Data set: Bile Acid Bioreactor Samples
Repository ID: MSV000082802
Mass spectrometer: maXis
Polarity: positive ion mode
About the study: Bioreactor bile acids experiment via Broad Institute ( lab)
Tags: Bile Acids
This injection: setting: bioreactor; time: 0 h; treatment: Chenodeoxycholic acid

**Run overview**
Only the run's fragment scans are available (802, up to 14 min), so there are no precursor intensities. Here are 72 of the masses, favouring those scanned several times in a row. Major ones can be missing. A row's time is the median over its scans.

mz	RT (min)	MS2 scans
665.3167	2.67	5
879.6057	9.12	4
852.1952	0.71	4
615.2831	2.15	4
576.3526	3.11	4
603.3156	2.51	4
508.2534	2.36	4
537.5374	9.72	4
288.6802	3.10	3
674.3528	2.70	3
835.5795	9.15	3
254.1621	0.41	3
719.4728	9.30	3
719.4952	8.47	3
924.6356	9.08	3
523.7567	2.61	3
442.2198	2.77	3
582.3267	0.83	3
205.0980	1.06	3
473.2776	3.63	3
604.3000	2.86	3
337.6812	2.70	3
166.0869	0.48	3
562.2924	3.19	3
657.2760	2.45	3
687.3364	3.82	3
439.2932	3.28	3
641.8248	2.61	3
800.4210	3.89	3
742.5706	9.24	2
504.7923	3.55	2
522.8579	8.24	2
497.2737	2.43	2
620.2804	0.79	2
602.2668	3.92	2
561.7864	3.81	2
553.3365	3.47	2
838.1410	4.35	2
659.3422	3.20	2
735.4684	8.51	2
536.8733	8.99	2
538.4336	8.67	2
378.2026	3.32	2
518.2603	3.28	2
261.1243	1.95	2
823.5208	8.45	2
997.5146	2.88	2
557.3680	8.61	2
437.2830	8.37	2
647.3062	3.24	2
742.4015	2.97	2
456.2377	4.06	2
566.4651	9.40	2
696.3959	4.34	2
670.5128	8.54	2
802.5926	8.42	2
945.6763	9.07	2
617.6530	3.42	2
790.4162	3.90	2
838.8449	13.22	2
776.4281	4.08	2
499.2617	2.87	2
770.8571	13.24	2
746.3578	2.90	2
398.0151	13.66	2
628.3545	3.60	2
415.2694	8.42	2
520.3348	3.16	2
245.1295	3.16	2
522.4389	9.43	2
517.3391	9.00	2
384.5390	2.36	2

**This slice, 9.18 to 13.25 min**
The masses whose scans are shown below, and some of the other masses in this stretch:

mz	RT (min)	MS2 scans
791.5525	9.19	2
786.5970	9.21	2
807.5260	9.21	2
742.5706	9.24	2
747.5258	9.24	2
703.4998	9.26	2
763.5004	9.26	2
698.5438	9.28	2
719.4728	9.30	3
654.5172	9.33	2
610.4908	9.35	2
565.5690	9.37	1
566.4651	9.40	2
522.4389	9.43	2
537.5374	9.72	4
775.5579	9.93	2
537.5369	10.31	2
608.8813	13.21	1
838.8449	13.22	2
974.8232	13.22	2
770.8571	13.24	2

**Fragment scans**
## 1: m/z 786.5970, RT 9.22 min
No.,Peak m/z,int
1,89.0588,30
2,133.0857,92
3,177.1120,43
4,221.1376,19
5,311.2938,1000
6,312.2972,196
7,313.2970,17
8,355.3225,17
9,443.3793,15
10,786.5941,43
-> [M+NH4]+ of C40H80O13; a weak lead is CCCCCCCCCCCCCCCCCC(=O)OCCOCCOCCOCCOCCOCCOCCOCCOCCOCCOCCO or something close to it. Class: Fatty Acyls.
Annotated peaks: 133.0857 C6H13O3+; 177.1120 C8H17O4+; 311.2938 C20H39O2+; 786.5941 C40H84NO13+ precursor

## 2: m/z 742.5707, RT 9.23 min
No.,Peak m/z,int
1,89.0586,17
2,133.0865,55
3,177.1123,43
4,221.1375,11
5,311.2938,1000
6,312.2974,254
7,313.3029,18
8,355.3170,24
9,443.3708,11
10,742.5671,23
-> [M+NH4]+ of C38H76O12; a weak lead is CCCCCCCCCCCCCCCCCC(=O)OCCOCCOCCOCCOCCOCCOCCOCCOCCOCCO or something close to it. Class: Fatty Acyls.
Annotated peaks: 133.0865 C6H13O3+; 177.1123 C8H17O4+; 311.2938 C20H39O2+; 742.5671 C38H80NO12+ precursor

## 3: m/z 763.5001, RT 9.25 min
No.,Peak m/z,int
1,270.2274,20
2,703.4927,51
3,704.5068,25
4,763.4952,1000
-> Comes out with scan 2, and together they fit one molecule, C38H76O12, as [M+NH4]+ there and [M+K]+ here. That would make the ion C38H76KO12+.

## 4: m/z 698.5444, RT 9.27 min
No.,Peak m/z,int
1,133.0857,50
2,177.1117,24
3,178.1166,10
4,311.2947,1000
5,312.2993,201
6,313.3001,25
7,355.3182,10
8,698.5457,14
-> [M+NH4]+ of C36H72O11; a weak lead is CCCCCCCCCCCCCCCCCC(=O)OCCOCCOCCOCCOCCOCCOCCOCCOCCO or something close to it. Class: Fatty Acyls.
Annotated peaks: 133.0857 C6H13O3+; 311.2947 C20H39O2+; 698.5457 C36H76NO11+ precursor

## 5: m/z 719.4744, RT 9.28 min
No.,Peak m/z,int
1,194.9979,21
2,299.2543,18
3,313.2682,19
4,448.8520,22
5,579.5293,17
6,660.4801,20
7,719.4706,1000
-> Comes out with scan 4, and together they fit one molecule, C36H72O11, as [M+NH4]+ there and [M+K]+ here. So this ion is probably C36H72KO11+.

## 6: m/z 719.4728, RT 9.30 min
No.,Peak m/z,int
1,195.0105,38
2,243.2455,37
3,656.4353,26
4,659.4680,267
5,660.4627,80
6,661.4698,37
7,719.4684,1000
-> Comes out with scan 4, and the two masses fit one molecule, C36H72O11, as [M+NH4]+ there and [M+K]+ here. That would make the ion C36H72KO11+.

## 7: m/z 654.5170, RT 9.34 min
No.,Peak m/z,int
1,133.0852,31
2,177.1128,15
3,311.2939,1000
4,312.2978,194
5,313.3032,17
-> [M+NH4]+ of C34H68O10; probably CCCCCCCCCCCCCCCCCC(=O)OCCOCCOCCOCCOCCOCCOCCOCCO or a near isomer. Class: Fatty Acyls.
Annotated peaks: 311.2939 C20H39O2+

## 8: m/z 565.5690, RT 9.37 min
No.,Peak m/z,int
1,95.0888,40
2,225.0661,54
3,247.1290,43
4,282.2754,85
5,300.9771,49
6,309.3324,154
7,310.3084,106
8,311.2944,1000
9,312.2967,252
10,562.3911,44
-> Candidate ion formulas, none certain: C36H73N2O2+, score 0.09.

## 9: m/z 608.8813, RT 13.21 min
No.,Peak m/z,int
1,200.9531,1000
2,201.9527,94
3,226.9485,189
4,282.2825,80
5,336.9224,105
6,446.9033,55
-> Likely inorganic or metal-containing ion.

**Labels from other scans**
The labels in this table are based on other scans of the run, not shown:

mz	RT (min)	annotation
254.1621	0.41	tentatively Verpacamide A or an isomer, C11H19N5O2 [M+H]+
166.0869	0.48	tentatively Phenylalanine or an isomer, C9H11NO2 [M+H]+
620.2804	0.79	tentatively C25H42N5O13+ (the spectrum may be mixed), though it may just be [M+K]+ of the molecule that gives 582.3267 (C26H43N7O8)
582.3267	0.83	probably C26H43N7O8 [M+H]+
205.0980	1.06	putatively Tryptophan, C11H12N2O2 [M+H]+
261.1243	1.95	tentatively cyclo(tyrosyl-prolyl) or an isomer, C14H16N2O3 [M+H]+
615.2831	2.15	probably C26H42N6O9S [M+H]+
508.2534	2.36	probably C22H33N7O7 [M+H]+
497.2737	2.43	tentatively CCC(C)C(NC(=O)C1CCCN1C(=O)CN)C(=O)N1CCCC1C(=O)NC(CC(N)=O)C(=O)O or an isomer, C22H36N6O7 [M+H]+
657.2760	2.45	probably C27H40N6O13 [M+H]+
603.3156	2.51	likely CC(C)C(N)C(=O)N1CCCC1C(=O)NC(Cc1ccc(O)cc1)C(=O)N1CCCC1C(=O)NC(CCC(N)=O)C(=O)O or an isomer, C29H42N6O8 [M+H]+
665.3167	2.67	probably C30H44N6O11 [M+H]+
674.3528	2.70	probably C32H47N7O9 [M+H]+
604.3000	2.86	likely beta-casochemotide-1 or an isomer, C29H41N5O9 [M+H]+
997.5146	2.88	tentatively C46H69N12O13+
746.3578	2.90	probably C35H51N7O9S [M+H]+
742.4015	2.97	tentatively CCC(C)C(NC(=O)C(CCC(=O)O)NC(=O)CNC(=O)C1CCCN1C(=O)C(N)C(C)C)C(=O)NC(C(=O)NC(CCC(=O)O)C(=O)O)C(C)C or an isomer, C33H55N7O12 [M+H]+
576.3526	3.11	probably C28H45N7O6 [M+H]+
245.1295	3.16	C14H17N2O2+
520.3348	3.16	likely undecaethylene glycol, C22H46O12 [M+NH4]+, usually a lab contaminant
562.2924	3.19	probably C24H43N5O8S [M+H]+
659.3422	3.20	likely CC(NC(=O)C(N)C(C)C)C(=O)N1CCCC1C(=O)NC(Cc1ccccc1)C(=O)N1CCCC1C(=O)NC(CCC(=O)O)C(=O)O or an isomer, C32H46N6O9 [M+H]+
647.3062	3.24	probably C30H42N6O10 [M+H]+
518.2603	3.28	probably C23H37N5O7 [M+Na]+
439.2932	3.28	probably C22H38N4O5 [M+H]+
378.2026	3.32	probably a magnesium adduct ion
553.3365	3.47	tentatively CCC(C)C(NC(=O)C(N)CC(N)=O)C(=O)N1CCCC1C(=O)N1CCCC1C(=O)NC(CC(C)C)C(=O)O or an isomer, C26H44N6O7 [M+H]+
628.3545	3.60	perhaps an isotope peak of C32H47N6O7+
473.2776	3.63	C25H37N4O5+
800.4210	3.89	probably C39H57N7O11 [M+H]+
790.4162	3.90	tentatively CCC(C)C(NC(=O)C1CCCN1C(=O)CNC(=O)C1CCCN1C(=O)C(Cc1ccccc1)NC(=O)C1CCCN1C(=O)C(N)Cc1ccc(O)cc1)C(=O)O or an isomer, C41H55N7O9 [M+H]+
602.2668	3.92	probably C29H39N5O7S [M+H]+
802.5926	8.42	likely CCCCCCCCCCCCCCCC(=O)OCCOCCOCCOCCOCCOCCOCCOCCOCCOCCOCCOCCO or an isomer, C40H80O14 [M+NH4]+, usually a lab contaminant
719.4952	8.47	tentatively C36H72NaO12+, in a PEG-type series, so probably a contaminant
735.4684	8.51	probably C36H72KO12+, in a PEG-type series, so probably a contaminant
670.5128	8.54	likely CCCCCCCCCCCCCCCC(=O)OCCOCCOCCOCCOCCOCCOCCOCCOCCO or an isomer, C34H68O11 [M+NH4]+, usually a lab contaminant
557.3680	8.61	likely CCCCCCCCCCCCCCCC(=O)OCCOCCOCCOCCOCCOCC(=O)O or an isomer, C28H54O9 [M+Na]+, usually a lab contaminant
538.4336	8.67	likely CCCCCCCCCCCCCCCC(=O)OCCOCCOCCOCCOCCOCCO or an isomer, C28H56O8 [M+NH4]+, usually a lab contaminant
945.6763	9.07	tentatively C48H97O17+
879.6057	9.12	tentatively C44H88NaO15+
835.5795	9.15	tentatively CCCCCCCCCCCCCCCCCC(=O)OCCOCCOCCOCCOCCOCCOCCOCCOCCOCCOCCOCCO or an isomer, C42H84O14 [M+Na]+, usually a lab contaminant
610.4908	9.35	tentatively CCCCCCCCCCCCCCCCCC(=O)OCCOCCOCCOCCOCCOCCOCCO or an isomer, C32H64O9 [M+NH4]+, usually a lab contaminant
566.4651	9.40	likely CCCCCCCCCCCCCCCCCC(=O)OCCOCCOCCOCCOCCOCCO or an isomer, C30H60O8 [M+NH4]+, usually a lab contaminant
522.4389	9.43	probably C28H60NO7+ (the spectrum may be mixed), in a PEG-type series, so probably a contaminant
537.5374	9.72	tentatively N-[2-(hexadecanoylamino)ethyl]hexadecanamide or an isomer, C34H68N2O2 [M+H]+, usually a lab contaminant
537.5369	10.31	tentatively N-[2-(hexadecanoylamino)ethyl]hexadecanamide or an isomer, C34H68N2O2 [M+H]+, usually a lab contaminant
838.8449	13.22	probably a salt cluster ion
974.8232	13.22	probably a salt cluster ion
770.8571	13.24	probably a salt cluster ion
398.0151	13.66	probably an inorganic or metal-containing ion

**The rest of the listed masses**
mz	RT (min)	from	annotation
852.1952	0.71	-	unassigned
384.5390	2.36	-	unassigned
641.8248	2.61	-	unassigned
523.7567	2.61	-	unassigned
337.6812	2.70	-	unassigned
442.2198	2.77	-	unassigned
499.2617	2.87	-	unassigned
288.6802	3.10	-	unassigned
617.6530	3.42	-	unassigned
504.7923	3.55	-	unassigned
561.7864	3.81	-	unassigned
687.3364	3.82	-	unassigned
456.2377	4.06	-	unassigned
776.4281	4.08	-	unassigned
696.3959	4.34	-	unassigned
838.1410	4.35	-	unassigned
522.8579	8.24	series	likely a PEG-type polymer or detergent, one of a series with steps of C2H4O
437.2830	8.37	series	likely a PEG-type polymer or detergent, one of a series with steps of C2H4O
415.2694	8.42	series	likely a PEG-type polymer or detergent, one of a series with steps of C2H4O
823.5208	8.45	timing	probably [M+K]+ of the molecule that gives 802.5926 (C40H80O14), usually a lab contaminant
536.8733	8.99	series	likely a PEG-type polymer or detergent, one of a series with steps of C2H4O
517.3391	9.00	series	likely a PEG-type polymer or detergent, one of a series with steps of C2H4O
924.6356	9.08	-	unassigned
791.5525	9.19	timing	probably [M+Na]+ of the molecule that gives 786.5970 (C40H80O13), usually a lab contaminant
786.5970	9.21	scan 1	tentatively CCCCCCCCCCCCCCCCCC(=O)OCCOCCOCCOCCOCCOCCOCCOCCOCCOCCOCCO or an isomer, C40H80O13 [M+NH4]+, usually a lab contaminant
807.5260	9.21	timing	probably [M+K]+ of the molecule that gives 786.5970 (C40H80O13), usually a lab contaminant
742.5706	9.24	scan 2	tentatively CCCCCCCCCCCCCCCCCC(=O)OCCOCCOCCOCCOCCOCCOCCOCCOCCOCCO or an isomer, C38H76O12 [M+NH4]+, usually a lab contaminant
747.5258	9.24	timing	probably [M+Na]+ of the molecule that gives 742.5706 (C38H76O12), usually a lab contaminant
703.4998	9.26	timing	probably [M+Na]+ of the molecule that gives 698.5438 (C36H72O11), usually a lab contaminant
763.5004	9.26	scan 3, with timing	probably [M+K]+ of the molecule that gives 742.5706 (C38H76O12), usually a lab contaminant
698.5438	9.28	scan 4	tentatively CCCCCCCCCCCCCCCCCC(=O)OCCOCCOCCOCCOCCOCCOCCOCCOCCO or an isomer, C36H72O11 [M+NH4]+, usually a lab contaminant
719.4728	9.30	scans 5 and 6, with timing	probably [M+K]+ of the molecule that gives 698.5438 (C36H72O11), usually a lab contaminant
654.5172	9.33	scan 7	likely CCCCCCCCCCCCCCCCCC(=O)OCCOCCOCCOCCOCCOCCOCCOCCO or an isomer, C34H68O10 [M+NH4]+, usually a lab contaminant
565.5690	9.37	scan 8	unassigned
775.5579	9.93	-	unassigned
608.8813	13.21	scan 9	probably an inorganic or metal-containing ion

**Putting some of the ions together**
- At 8.42 min, 2 masses probably come from one molecule, likely CCCCCCCCCCCCCCCC(=O)OCCOCCOCCOCCOCCOCCOCCOCCOCCOCCOCCOCCO or an isomer (C40H80O14), usually a lab contaminant: 802.5926 [M+NH4]+ and 823.5208 [M+K]+.
- At 9.21 min, 3 masses probably come from one molecule, tentatively CCCCCCCCCCCCCCCCCC(=O)OCCOCCOCCOCCOCCOCCOCCOCCOCCOCCOCCO or an isomer (C40H80O13), usually a lab contaminant: 786.5970 [M+NH4]+, 791.5525 [M+Na]+ and 807.5260 [M+K]+.
- At 9.24 min, 3 masses probably come from one molecule, tentatively CCCCCCCCCCCCCCCCCC(=O)OCCOCCOCCOCCOCCOCCOCCOCCOCCOCCO or an isomer (C38H76O12), usually a lab contaminant: 742.5706 [M+NH4]+, 747.5258 [M+Na]+ and 763.5004 [M+K]+.
- At 9.28 min, 3 masses probably come from one molecule, tentatively CCCCCCCCCCCCCCCCCC(=O)OCCOCCOCCOCCOCCOCCOCCOCCOCCO or an isomer (C36H72O11), usually a lab contaminant: 698.5438 [M+NH4]+, 703.4998 [M+Na]+ and 719.4728 [M+K]+.